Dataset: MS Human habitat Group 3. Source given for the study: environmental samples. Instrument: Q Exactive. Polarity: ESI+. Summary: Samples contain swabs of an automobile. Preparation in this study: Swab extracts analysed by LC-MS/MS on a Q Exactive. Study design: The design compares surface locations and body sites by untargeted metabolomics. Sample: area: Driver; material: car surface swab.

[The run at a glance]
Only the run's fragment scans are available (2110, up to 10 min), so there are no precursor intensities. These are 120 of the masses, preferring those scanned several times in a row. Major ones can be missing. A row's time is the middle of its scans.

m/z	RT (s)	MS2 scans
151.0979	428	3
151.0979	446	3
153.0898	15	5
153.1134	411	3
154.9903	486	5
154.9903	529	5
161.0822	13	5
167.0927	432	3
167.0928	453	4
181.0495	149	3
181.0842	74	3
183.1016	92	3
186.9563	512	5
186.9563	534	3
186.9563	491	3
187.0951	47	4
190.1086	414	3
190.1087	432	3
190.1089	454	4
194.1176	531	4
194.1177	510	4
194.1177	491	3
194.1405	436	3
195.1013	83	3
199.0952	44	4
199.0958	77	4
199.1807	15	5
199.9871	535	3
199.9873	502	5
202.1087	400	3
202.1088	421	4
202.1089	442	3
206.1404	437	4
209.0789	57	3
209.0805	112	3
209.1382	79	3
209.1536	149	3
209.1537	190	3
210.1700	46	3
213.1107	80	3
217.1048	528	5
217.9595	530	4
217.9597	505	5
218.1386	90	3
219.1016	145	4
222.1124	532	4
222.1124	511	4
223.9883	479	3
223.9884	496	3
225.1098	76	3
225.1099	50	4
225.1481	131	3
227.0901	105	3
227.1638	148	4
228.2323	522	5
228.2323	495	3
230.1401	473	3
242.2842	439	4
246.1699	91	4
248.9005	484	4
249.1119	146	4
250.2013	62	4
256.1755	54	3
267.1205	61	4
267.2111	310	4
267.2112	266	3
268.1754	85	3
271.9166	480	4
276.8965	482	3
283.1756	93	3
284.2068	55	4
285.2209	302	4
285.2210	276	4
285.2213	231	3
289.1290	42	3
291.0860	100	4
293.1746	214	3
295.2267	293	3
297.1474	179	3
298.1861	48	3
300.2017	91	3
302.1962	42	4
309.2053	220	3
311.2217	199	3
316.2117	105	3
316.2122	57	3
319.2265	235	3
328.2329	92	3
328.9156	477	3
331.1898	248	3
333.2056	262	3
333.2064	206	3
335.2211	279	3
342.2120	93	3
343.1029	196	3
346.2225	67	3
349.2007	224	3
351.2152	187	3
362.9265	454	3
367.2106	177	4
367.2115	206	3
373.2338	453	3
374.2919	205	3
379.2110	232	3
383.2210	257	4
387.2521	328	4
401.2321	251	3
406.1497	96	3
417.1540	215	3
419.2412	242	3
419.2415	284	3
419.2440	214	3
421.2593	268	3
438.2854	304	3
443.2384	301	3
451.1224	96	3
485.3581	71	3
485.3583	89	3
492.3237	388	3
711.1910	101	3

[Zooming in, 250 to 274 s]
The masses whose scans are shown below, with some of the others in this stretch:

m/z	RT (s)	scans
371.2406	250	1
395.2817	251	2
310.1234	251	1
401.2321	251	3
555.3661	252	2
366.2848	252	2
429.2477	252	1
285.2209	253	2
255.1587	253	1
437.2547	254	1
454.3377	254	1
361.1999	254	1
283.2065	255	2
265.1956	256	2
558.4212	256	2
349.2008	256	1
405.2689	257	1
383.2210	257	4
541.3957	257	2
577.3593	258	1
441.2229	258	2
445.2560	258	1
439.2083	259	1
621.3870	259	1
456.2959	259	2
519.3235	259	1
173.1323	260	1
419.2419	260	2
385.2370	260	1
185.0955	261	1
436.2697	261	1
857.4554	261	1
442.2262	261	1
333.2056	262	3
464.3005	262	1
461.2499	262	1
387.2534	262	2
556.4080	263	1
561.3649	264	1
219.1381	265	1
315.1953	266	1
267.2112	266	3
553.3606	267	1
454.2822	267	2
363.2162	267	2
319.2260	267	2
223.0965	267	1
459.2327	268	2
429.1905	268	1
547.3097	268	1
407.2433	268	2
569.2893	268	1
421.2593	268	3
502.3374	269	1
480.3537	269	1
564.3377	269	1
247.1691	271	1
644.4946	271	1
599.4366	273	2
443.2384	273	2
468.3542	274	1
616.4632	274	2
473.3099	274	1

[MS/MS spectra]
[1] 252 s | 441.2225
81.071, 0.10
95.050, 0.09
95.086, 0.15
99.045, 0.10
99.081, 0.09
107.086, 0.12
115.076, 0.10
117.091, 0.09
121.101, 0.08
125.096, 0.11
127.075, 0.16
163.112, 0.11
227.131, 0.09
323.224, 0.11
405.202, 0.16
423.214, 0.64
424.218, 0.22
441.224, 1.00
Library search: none. Formula: undetermined. Mass differences fit 2 H2O to 405.202. Small ions: 127.075 C7H11O2+, 125.096 C8H13O+, 121.101 C9H13+, 117.091 C6H13O2+, 115.076 C6H11O2+, 107.086 C8H11+, 99.081 C6H11O+, 95.086 C7H11+, 95.050 C6H7O+, 81.071 C6H9+.

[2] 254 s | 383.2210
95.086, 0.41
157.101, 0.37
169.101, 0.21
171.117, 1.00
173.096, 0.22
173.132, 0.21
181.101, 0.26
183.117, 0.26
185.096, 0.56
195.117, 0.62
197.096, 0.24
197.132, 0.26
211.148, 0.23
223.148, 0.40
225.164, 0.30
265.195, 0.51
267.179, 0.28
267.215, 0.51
Composition C24H31O4+; not identified further. Estimated probability 0.99. Class: Prenol lipids.
Assigned peaks:
  m/z 265.195 C20H25+ (C4H6O4 lost)
  m/z 225.164 C17H21+ (C7H10O4 lost)
  m/z 223.148 C17H19+ (C7H12O4 lost)
  m/z 211.148 C16H19+ (C8H12O4 lost)
  m/z 197.132 C15H17+ (C9H14O4 lost)
  m/z 197.096 C14H13O+ (C10H18O3 lost)
  m/z 195.117 C15H15+ (C9H16O4 lost)
  m/z 185.096 C13H13O+ (C11H18O3 lost)
  m/z 183.117 C14H15+
  m/z 181.101 C14H13+
  m/z 173.132 C13H17+
  m/z 173.096 C12H13O+
  m/z 171.117 C13H15+
  m/z 169.101 C13H13+
  m/z 157.101 C12H13+
  m/z 95.086 C7H11+

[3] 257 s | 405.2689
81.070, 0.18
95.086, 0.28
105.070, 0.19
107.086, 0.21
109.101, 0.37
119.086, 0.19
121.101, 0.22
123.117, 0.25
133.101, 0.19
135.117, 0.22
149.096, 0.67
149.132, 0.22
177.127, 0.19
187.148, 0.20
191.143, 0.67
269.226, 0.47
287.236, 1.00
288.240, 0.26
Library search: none. Formula: undetermined. Small ions: 149.132 C11H17+, 149.096 C10H13O+, 135.117 C10H15+, 133.101 C10H13+, 123.117 C9H15+, 121.101 C9H13+, 119.086 C9H11+, 109.101 C8H13+, 107.086 C8H11+, 105.070 C8H9+, 95.086 C7H11+, 81.070 C6H9+.

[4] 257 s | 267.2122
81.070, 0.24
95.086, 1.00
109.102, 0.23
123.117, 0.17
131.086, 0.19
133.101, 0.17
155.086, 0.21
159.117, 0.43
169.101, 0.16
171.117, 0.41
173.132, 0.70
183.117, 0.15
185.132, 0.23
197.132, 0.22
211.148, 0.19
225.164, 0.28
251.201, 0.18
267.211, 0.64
Composition C20H27+; not identified further. Estimated probability 1.00.
Assigned peaks:
  m/z 267.211 precursor
  m/z 225.164 C17H21+ (C3H6 lost)
  m/z 211.148 C16H19+ (C4H8 lost)
  m/z 197.132 C15H17+ (C5H10 lost)
  m/z 185.132 C14H17+ (C6H10 lost)
  m/z 183.117 C14H15+ (C6H12 lost)
  m/z 173.132 C13H17+ (C7H10 lost)
  m/z 171.117 C13H15+ (C7H12 lost)
  m/z 169.101 C13H13+ (C7H14 lost)
  m/z 159.117 C12H15+ (C8H12 lost)
  m/z 155.086 C12H11+ (C8H16 lost)
  m/z 133.101 C10H13+ (C10H14 lost)
  m/z 131.086 C10H11+ (C10H16 lost)
  m/z 123.117 C9H15+ (C11H12 lost)
  m/z 109.102 C8H13+ (C12H14 lost)
  m/z 95.086 C7H11+ (C13H16 lost)
  m/z 81.070 C6H9+ (C14H18 lost)

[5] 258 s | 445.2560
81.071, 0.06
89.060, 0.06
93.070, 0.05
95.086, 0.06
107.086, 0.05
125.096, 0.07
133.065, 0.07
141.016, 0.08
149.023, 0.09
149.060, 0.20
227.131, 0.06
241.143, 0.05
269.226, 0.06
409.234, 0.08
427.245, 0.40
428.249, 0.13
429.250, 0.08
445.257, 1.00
Tentative composition C24H38NaO6+. Estimated probability 0.83.
Assigned peaks:
  m/z 445.257 precursor
  m/z 427.245 C24H36NaO5+ (H2O lost)
  m/z 269.226 C20H29+ (C4H9NaO6 lost)
  m/z 241.143 C13H21O4+
  m/z 149.060 C9H9O2+
  m/z 149.023 C8H5O3+
  m/z 141.016 C4H6NaO4+
  m/z 133.065 C9H9O+
  m/z 125.096 C8H13O+
  m/z 107.086 C8H11+
  m/z 95.086 C7H11+
  m/z 93.070 C7H9+
  m/z 81.071 C6H9+

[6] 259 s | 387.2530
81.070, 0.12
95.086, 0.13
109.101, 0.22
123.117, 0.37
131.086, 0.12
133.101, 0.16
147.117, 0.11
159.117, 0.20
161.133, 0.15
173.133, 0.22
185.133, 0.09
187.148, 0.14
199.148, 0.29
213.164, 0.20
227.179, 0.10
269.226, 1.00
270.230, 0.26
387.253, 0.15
Tentative composition C24H35O4+. Estimated probability 0.79.
Assigned peaks:
  m/z 387.253 precursor
  m/z 269.226 C20H29+ (C4H6O4 lost)
  m/z 227.179 C17H23+ (C7H12O4 lost)
  m/z 213.164 C16H21+ (C8H14O4 lost)
  m/z 199.148 C15H19+ (C9H16O4 lost)
  m/z 187.148 C14H19+
  m/z 185.133 C14H17+
  m/z 173.133 C13H17+
  m/z 161.133 C12H17+
  m/z 159.117 C12H15+
  m/z 147.117 C11H15+
  m/z 133.101 C10H13+
  m/z 131.086 C10H11+
  m/z 123.117 C9H15+
  m/z 109.101 C8H13+
  m/z 95.086 C7H11+
  m/z 81.070 C6H9+

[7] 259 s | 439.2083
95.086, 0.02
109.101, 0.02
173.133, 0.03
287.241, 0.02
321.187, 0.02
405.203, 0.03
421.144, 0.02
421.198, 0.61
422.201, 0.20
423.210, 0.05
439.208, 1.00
C24H32NaO6+; most likely C24H32O6 as [M+Na]+. No structure assigned. Estimated probability 0.94.
Assigned peaks:
  m/z 439.208 precursor
  m/z 421.198 C24H30NaO5+ (H2O lost)
  m/z 173.133 C13H17+
  m/z 95.086 C7H11+

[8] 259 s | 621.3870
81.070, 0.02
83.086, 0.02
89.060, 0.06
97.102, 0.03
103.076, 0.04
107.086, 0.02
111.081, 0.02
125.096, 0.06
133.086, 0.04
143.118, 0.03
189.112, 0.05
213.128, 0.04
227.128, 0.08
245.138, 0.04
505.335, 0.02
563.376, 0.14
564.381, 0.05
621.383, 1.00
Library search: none. Formula: undetermined. Small ions: 143.118 C7H15N2O+, 133.086 C6H13O3+, 125.096 C8H13O+, 111.081 C7H11O+, 107.086 C8H11+, 103.076 C5H11O2+, 97.102 C7H13+, 89.060 C4H9O2+, 83.086 C6H11+, 81.070 C6H9+. Commonly read as 133.086 (polyethylene glycol unit), 89.060 (polyethylene glycol unit), though other structures fit.

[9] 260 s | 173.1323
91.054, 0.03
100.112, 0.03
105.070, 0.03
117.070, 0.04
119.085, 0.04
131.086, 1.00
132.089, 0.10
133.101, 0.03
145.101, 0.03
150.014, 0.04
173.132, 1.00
Composition C13H17+; not identified further. Estimated probability 0.99.
Assigned peaks:
  m/z 173.132 precursor
  m/z 131.086 C10H11+ (C3H6 lost)

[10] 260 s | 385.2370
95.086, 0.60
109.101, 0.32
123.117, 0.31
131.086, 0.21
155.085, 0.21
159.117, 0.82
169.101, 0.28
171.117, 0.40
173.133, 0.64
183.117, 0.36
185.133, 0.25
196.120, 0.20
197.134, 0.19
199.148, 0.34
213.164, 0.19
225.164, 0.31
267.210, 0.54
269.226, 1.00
Composition C24H33O4+; not identified further. Estimated probability 1.00.
Assigned peaks:
  m/z 269.226 C20H29+ (C4H4O4 lost)
  m/z 267.210 C20H27+ (C4H6O4 lost)
  m/z 225.164 C17H21+ (C7H12O4 lost)
  m/z 213.164 C16H21+ (C8H12O4 lost)
  m/z 199.148 C15H19+ (C9H14O4 lost)
  m/z 185.133 C14H17+
  m/z 183.117 C14H15+
  m/z 173.133 C13H17+
  m/z 171.117 C13H15+
  m/z 169.101 C13H13+
  m/z 159.117 C12H15+
  m/z 155.085 C12H11+
  m/z 131.086 C10H11+
  m/z 123.117 C9H15+
  m/z 109.101 C8H13+
  m/z 95.086 C7H11+

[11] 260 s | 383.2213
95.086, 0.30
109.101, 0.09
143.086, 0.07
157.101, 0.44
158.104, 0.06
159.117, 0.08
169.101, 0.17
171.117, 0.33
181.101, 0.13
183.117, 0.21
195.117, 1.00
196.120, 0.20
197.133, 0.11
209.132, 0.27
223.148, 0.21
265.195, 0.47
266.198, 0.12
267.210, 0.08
Composition C24H31O4+; not identified further. Estimated probability 0.99. Class: Prenol lipids.
Assigned peaks:
  m/z 267.210 C20H27+ (C4H4O4 lost)
  m/z 265.195 C20H25+ (C4H6O4 lost)
  m/z 223.148 C17H19+ (C7H12O4 lost)
  m/z 209.132 C16H17+ (C8H14O4 lost)
  m/z 197.133 C15H17+ (C9H14O4 lost)
  m/z 195.117 C15H15+ (C9H16O4 lost)
  m/z 183.117 C14H15+
  m/z 181.101 C14H13+
  m/z 171.117 C13H15+
  m/z 169.101 C13H13+
  m/z 159.117 C12H15+
  m/z 157.101 C12H13+
  m/z 143.086 C11H11+
  m/z 109.101 C8H13+
  m/z 95.086 C7H11+

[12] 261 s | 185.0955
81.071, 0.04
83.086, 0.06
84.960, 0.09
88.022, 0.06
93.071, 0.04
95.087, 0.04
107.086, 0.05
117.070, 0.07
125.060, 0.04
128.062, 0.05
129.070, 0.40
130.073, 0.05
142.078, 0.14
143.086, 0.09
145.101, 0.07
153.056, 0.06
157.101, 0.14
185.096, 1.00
Composition C13H13O+; not identified further. May be an in-source fragment. Estimated probability 0.93.
Assigned peaks:
  m/z 185.096 precursor
  m/z 157.101 C12H13+ (CO lost)
  m/z 143.086 C11H11+ (C2H2O lost)
  m/z 142.078 C11H10+•
  m/z 129.070 C10H9+ (C3H4O lost)
  m/z 128.062 C10H8+•
  m/z 117.070 C9H9+ (C4H4O lost)

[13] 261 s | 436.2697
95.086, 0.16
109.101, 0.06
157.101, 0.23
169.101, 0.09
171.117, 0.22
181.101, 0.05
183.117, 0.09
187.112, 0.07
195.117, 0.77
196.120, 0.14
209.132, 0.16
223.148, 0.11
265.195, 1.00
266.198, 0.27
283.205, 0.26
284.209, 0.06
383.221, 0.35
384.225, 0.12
Composition C24H38NO6+; not identified further. Estimated probability 0.99.
Assigned peaks:
  m/z 383.221 C24H31O4+ (2 H2O + NH3 lost)
  m/z 283.205 C20H27O+ (C4H11NO5 lost)
  m/z 223.148 C17H19+
  m/z 209.132 C16H17+
  m/z 195.117 C15H15+
  m/z 187.112 C13H15O+
  m/z 183.117 C14H15+
  m/z 181.101 C14H13+
  m/z 171.117 C13H15+
  m/z 169.101 C13H13+
  m/z 157.101 C12H13+
  m/z 109.101 C8H13+
  m/z 95.086 C7H11+

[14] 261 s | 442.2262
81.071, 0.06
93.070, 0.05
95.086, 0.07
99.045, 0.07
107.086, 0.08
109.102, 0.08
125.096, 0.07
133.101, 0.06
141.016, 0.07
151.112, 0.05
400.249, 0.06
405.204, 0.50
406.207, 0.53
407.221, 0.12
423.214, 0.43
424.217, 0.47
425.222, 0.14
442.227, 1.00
Tentative composition C22H36NO6S+. Estimated probability 0.57.
Assigned peaks:
  m/z 442.227 precursor
  m/z 424.217 C22H34NO5S+ (H2O lost)
  m/z 406.207 C22H32NO4S+ (2 H2O lost)
  m/z 151.112 C10H15O+
  m/z 133.101 C10H13+
  m/z 125.096 C8H13O+
  m/z 109.102 C8H13+
  m/z 107.086 C8H11+
  m/z 99.045 C5H7O2+
  m/z 95.086 C7H11+
  m/z 93.070 C7H9+
  m/z 81.071 C6H9+

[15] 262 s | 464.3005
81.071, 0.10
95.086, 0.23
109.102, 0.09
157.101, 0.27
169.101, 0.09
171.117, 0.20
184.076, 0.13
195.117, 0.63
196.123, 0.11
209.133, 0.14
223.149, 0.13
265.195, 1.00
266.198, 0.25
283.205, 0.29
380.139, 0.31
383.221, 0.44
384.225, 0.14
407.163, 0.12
Tentative composition C26H42NO6+. Estimated probability 0.85.
Assigned peaks:
  m/z 383.221 C24H31O4+
  m/z 283.205 C20H27O+ (C6H15NO5 lost)
  m/z 223.149 C17H19+
  m/z 209.133 C16H17+
  m/z 195.117 C15H15+
  m/z 184.076 C12H10NO+
  m/z 171.117 C13H15+
  m/z 169.101 C13H13+
  m/z 157.101 C12H13+
  m/z 109.102 C8H13+
  m/z 95.086 C7H11+
  m/z 81.071 C6H9+

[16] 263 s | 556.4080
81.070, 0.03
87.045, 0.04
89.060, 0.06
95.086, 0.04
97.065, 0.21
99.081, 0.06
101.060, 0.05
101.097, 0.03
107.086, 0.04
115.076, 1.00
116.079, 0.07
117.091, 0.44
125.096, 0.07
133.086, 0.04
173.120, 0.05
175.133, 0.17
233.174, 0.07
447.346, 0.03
C27H58NO10+; most likely C27H54O10 as [M+NH4]+. No structure assigned. Estimated probability 0.94.
Assigned peaks:
  m/z 233.174 C12H25O4+
  m/z 175.133 C9H19O3+
  m/z 125.096 C8H13O+
  m/z 117.091 C6H13O2+
  m/z 115.076 C6H11O2+
  m/z 107.086 C8H11+
  m/z 101.060 C5H9O2+
  m/z 99.081 C6H11O+
  m/z 97.065 C6H9O+
  m/z 89.060 C4H9O2+
  m/z 87.045 C4H7O2+

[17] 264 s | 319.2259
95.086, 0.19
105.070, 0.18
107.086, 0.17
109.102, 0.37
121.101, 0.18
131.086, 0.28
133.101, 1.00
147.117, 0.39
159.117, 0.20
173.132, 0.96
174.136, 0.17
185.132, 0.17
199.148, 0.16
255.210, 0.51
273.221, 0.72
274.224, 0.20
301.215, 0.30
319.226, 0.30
Composition C20H31O3+; not identified further. Estimated probability 1.00.
Assigned peaks:
  m/z 319.226 precursor
  m/z 301.215 C20H29O2+ (H2O lost)
  m/z 273.221 C19H29O+ (CH2O2 lost)
  m/z 255.210 C19H27+ (CH2O2 + H2O lost)
  m/z 199.148 C15H19+ (C5H12O3 lost)
  m/z 185.132 C14H17+ (C6H14O3 lost)
  m/z 173.132 C13H17+ (C7H14O3 lost)
  m/z 159.117 C12H15+ (C8H16O3 lost)
  m/z 147.117 C11H15+ (C9H16O3 lost)
  m/z 133.101 C10H13+ (C10H18O3 lost)
  m/z 131.086 C10H11+ (C10H20O3 lost)
  m/z 121.101 C9H13+ (C11H18O3 lost)
  m/z 109.102 C8H13+
  m/z 107.086 C8H11+
  m/z 105.070 C8H9+
  m/z 95.086 C7H11+

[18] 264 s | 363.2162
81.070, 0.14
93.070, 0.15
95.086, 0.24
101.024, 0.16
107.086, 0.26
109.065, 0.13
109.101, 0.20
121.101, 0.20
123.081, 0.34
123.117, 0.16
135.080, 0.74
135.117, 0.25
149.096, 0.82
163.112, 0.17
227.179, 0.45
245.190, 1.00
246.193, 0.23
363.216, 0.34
C21H31O5+; most likely C21H30O5 as [M+H]+. No structure assigned. Estimated probability 0.98.
Possible structures for C21H30O5 [M+H]+ (probability):
  CC1(COC(=O)CCC(=O)O)CCCC2(C)C3CCC(=O)C=C3CCC12 0.12
  C=CC1CCC23CCC(=O)C2C(C(C)CC3)C(OC(=O)COC(C)=O)C1 0.06
  not listed 0.82
Assigned peaks:
  m/z 363.216 precursor
  m/z 245.190 C17H25O+ (C4H6O4 lost)
  m/z 227.179 C17H23+ (C4H8O5 lost)
  m/z 163.112 C11H15O+
  m/z 149.096 C10H13O+
  m/z 135.117 C10H15+
  m/z 135.080 C9H11O+
  m/z 123.117 C9H15+
  m/z 123.081 C8H11O+
  m/z 121.101 C9H13+
  m/z 109.101 C8H13+
  m/z 109.065 C7H9O+
  m/z 107.086 C8H11+
  m/z 101.024 C4H5O3+
  m/z 95.086 C7H11+
  m/z 93.070 C7H9+
  m/z 81.070 C6H9+

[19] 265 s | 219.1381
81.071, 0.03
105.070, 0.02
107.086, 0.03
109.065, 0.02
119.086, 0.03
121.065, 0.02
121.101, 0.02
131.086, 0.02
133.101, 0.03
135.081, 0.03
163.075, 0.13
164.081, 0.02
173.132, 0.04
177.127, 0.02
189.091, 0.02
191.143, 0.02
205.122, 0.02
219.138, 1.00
Composition C14H19O2+; not identified further. Estimated probability 0.99.
Assigned peaks:
  m/z 219.138 precursor
  m/z 205.122 C13H17O2+ (CH2 lost)
  m/z 191.143 C13H19O+ (CO lost)
  m/z 189.091 C12H13O2+ (C2H6 lost)
  m/z 177.127 C12H17O+ (C2H2O lost)
  m/z 173.132 C13H17+ (CH2O2 lost)
  m/z 163.075 C10H11O2+ (C4H8 lost)
  m/z 135.081 C9H11O+ (C5H8O lost)
  m/z 133.101 C10H13+ (C4H6O2 lost)
  m/z 131.086 C10H11+ (C4H8O2 lost)
  m/z 121.101 C9H13+ (C5H6O2 lost)
  m/z 121.065 C8H9O+ (C6H10O lost)
  m/z 119.086 C9H11+ (C5H8O2 lost)
  m/z 109.065 C7H9O+ (C7H10O lost)
  m/z 107.086 C8H11+ (C6H8O2 lost)
  m/z 105.070 C8H9+ (C6H10O2 lost)
  m/z 81.071 C6H9+ (C8H10O2 lost)

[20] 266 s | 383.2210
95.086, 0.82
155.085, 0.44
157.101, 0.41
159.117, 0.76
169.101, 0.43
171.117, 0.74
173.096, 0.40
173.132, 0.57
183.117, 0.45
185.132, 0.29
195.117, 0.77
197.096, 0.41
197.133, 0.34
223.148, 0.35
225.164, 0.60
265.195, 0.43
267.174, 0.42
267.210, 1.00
Composition C24H31O4+; not identified further. Estimated probability 0.99. Class: Prenol lipids.
Assigned peaks:
  m/z 267.210 C20H27+ (C4H4O4 lost)
  m/z 267.174 C19H23O+ (C5H8O3 lost)
  m/z 265.195 C20H25+ (C4H6O4 lost)
  m/z 225.164 C17H21+ (C7H10O4 lost)
  m/z 223.148 C17H19+ (C7H12O4 lost)
  m/z 197.133 C15H17+ (C9H14O4 lost)
  m/z 197.096 C14H13O+ (C10H18O3 lost)
  m/z 195.117 C15H15+ (C9H16O4 lost)
  m/z 185.132 C14H17+ (C10H14O4 lost)
  m/z 183.117 C14H15+
  m/z 173.132 C13H17+
  m/z 173.096 C12H13O+
  m/z 171.117 C13H15+
  m/z 169.101 C13H13+
  m/z 159.117 C12H15+
  m/z 157.101 C12H13+
  m/z 155.085 C12H11+
  m/z 95.086 C7H11+

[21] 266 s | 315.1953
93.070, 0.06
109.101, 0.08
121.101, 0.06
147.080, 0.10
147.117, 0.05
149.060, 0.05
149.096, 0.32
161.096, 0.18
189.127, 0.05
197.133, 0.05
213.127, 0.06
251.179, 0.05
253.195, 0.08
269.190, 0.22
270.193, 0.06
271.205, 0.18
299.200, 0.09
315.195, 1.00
Composition C20H27O3+; not identified further. Estimated probability 1.00. Class: Prenol lipids.
Assigned peaks:
  m/z 315.195 precursor
  m/z 271.205 C19H27O+ (CO2 lost)
  m/z 269.190 C19H25O+ (CH2O2 lost)
  m/z 253.195 C19H25+ (CH2O3 lost)
  m/z 251.179 C19H23+ (CH2O2 + H2O lost)
  m/z 213.127 C15H17O+ (C5H10O2 lost)
  m/z 197.133 C15H17+ (C5H10O3 lost)
  m/z 189.127 C13H17O+ (C7H10O2 lost)
  m/z 161.096 C11H13O+ (C9H14O2 lost)
  m/z 149.096 C10H13O+ (C10H14O2 lost)
  m/z 149.060 C9H9O2+ (C11H18O lost)
  m/z 147.117 C11H15+ (C9H12O3 lost)
  m/z 147.080 C10H11O+ (C10H16O2 lost)
  m/z 121.101 C9H13+ (C11H14O3 lost)
  m/z 109.101 C8H13+
  m/z 93.070 C7H9+

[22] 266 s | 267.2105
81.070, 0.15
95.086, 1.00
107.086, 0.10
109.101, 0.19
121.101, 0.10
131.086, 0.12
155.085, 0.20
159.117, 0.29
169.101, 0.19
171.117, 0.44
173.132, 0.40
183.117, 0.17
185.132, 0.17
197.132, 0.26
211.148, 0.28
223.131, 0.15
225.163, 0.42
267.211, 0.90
Composition C20H27+; not identified further. Estimated probability 1.00.
Assigned peaks:
  m/z 267.211 precursor
  m/z 225.163 C17H21+ (C3H6 lost)
  m/z 211.148 C16H19+ (C4H8 lost)
  m/z 197.132 C15H17+ (C5H10 lost)
  m/z 185.132 C14H17+ (C6H10 lost)
  m/z 183.117 C14H15+ (C6H12 lost)
  m/z 173.132 C13H17+ (C7H10 lost)
  m/z 171.117 C13H15+ (C7H12 lost)
  m/z 169.101 C13H13+ (C7H14 lost)
  m/z 159.117 C12H15+ (C8H12 lost)
  m/z 155.085 C12H11+ (C8H16 lost)
  m/z 131.086 C10H11+ (C10H16 lost)
  m/z 121.101 C9H13+ (C11H14 lost)
  m/z 109.101 C8H13+ (C12H14 lost)
  m/z 107.086 C8H11+ (C12H16 lost)
  m/z 95.086 C7H11+ (C13H16 lost)
  m/z 81.070 C6H9+ (C14H18 lost)

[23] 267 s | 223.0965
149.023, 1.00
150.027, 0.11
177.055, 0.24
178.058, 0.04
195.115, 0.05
[M+H]+ of C12H14O4, probably Diethyl phthalate, CCOC(=O)c1ccccc1C(=O)OCC. This scan alone may not settle the call. Estimated probability 0.80.
Possible structures for C12H14O4 [M+H]+ (probability):
  Diethyl phthalate, CCOC(=O)c1ccccc1C(=O)OCC 0.80
  not listed 0.20
Assigned peaks:
  m/z 177.055 C10H9O3+ (C2H6O lost)
  m/z 149.023 C8H5O3+ (C4H10O lost)

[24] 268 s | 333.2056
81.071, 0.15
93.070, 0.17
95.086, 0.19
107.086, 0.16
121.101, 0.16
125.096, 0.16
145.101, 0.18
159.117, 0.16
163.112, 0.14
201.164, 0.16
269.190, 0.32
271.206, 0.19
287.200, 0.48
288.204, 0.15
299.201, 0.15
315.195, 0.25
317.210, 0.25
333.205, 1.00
Composition C20H29O4+; not identified further. Estimated probability 1.00.
Assigned peaks:
  m/z 333.205 precursor
  m/z 315.195 C20H27O3+ (H2O lost)
  m/z 287.200 C19H27O2+ (CH2O2 lost)
  m/z 271.206 C19H27O+ (CH2O3 lost)
  m/z 269.190 C19H25O+ (CH2O2 + H2O lost)
  m/z 201.164 C15H21+ (C5H8O4 lost)
  m/z 163.112 C11H15O+ (C9H14O3 lost)
  m/z 159.117 C12H15+ (C8H14O4 lost)
  m/z 145.101 C11H13+ (C9H16O4 lost)
  m/z 125.096 C8H13O+
  m/z 121.101 C9H13+
  m/z 107.086 C8H11+
  m/z 95.086 C7H11+
  m/z 93.070 C7H9+
  m/z 81.071 C6H9+

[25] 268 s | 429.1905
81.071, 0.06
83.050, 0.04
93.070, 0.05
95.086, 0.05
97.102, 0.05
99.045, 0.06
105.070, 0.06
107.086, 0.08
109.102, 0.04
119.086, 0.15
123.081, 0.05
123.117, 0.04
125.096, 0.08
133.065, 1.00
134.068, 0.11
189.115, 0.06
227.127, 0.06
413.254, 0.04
Composition C24H29O7+; not identified further. Estimated probability 0.93.
Assigned peaks:
  m/z 227.127 C12H19O4+
  m/z 133.065 C9H9O+
  m/z 125.096 C8H13O+
  m/z 123.117 C9H15+
  m/z 123.081 C8H11O+
  m/z 119.086 C9H11+
  m/z 109.102 C8H13+
  m/z 107.086 C8H11+
  m/z 105.070 C8H9+
  m/z 99.045 C5H7O2+
  m/z 97.102 C7H13+
  m/z 95.086 C7H11+
  m/z 93.070 C7H9+
  m/z 83.050 C5H7O+
  m/z 81.071 C6H9+

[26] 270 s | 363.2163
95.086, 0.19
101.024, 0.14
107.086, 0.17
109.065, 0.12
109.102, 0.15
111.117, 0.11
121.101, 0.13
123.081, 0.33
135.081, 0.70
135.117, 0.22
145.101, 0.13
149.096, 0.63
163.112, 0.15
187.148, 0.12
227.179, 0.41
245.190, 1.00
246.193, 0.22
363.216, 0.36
C21H31O5+; most likely C21H30O5 as [M+H]+. No structure assigned. Estimated probability 0.98.
Possible structures for C21H30O5 [M+H]+ (probability):
  CC1(COC(=O)CCC(=O)O)CCCC2(C)C3CCC(=O)C=C3CCC12 0.12
  C=CC1CCC23CCC(=O)C2C(C(C)CC3)C(OC(=O)COC(C)=O)C1 0.06
  not listed 0.82
Assigned peaks:
  m/z 363.216 precursor
  m/z 245.190 C17H25O+ (C4H6O4 lost)
  m/z 227.179 C17H23+ (C4H8O5 lost)
  m/z 187.148 C14H19+ (C7H12O5 lost)
  m/z 163.112 C11H15O+
  m/z 149.096 C10H13O+
  m/z 145.101 C11H13+
  m/z 135.117 C10H15+
  m/z 135.081 C9H11O+
  m/z 123.081 C8H11O+
  m/z 121.101 C9H13+
  m/z 111.117 C8H15+
  m/z 109.102 C8H13+
  m/z 109.065 C7H9O+
  m/z 107.086 C8H11+
  m/z 101.024 C4H5O3+
  m/z 95.086 C7H11+

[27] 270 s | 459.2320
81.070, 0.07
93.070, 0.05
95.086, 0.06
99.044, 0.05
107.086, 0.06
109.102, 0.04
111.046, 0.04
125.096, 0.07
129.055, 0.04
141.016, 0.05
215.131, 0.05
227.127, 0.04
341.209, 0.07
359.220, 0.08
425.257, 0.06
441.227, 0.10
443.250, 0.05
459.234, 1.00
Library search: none. Formula: undetermined. Small ions: 129.055 C6H9O3+, 125.096 C8H13O+, 109.102 C8H13+, 107.086 C8H11+, 99.044 C5H7O2+, 95.086 C7H11+, 93.070 C7H9+, 81.070 C6H9+.

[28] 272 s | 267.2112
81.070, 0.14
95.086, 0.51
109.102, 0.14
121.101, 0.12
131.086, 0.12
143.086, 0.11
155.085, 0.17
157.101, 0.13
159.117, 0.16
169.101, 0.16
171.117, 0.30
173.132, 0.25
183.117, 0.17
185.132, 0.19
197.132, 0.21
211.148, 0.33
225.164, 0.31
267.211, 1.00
Composition C20H27+; not identified further. Estimated probability 1.00.
Assigned peaks:
  m/z 267.211 precursor
  m/z 225.164 C17H21+ (C3H6 lost)
  m/z 211.148 C16H19+ (C4H8 lost)
  m/z 197.132 C15H17+ (C5H10 lost)
  m/z 185.132 C14H17+ (C6H10 lost)
  m/z 183.117 C14H15+ (C6H12 lost)
  m/z 173.132 C13H17+ (C7H10 lost)
  m/z 171.117 C13H15+ (C7H12 lost)
  m/z 169.101 C13H13+ (C7H14 lost)
  m/z 159.117 C12H15+ (C8H12 lost)
  m/z 157.101 C12H13+ (C8H14 lost)
  m/z 155.085 C12H11+ (C8H16 lost)
  m/z 143.086 C11H11+ (C9H16 lost)
  m/z 131.086 C10H11+ (C10H16 lost)
  m/z 121.101 C9H13+ (C11H14 lost)
  m/z 109.102 C8H13+ (C12H14 lost)
  m/z 95.086 C7H11+ (C13H16 lost)
  m/z 81.070 C6H9+ (C14H18 lost)

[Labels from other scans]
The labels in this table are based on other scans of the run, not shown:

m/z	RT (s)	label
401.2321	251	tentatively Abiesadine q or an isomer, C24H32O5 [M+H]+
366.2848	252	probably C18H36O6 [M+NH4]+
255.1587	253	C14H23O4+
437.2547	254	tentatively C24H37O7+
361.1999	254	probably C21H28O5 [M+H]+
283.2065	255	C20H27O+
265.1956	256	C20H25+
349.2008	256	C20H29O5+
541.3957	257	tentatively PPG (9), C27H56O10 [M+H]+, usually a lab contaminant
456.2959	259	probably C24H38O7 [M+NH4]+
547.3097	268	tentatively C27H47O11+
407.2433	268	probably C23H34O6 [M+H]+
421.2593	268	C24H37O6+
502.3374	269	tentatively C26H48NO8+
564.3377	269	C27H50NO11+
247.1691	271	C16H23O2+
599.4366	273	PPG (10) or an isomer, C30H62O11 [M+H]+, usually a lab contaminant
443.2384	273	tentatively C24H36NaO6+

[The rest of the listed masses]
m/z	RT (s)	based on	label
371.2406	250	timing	probably [M+Na]+ of the molecule that gives 366.2848 (C18H36O6)
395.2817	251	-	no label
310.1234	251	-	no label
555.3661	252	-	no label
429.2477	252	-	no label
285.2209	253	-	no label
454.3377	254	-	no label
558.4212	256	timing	probably [M+NH4]+ of the molecule that gives 541.3957 (tentatively PPG (9)), usually a lab contaminant
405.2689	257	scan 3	no label
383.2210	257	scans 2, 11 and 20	C24H31O4+
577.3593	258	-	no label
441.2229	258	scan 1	no label
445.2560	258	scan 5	tentatively C24H38NaO6+
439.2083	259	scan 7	probably C24H32O6 [M+Na]+
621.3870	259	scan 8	no label
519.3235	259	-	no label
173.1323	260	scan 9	C13H17+
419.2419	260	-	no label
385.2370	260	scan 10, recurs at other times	C24H33O4+ (perhaps background, or a peak's tail)
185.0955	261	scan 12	probably C13H13O+
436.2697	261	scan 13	C24H38NO6+
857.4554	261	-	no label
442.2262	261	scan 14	tentatively C22H36NO6S+
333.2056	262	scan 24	C20H29O4+
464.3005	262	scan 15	tentatively C26H42NO6+
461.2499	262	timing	probably [M+Na]+ of the molecule that gives 456.2959 (C24H38O7)
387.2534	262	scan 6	tentatively C24H35O4+
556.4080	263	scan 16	probably C27H54O10 [M+NH4]+
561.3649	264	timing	probably [M+Na]+ of the molecule that gives 556.4080 (C27H54O10)
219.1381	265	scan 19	C14H19O2+
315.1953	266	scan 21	C20H27O3+
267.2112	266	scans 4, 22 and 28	C20H27+
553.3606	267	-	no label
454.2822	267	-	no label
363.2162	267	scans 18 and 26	probably C21H30O5 [M+H]+
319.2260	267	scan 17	C20H31O3+
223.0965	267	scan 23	likely Diethyl phthalate, C12H14O4 [M+H]+, usually a lab contaminant
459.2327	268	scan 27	no label
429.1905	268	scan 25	C24H29O7+
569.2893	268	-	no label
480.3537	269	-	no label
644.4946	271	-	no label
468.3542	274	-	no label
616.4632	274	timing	probably [M+NH4]+ of the molecule that gives 599.4366 (PPG (10) or an isomer), usually a lab contaminant
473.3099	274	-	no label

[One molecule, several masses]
- At 252 s, 2 masses probably come from one molecule, C18H36O6: 366.2848 [M+NH4]+ and 371.2406 [M+Na]+.
- At 257 s, 2 masses probably come from one molecule, tentatively PPG (9) (C27H56O10), usually a lab contaminant: 541.3957 [M+H]+ and 558.4212 [M+NH4]+.
- At 259 s, 2 masses probably come from one molecule, C24H38O7: 456.2959 [M+NH4]+ and 461.2499 [M+Na]+.
- At 263 s, 2 masses probably come from one molecule, C27H54O10: 556.4080 [M+NH4]+ and 561.3649 [M+Na]+.
- At 273 s, 2 masses probably come from one molecule, PPG (10) or an isomer (C30H62O11), usually a lab contaminant: 599.4366 [M+H]+ and 616.4632 [M+NH4]+.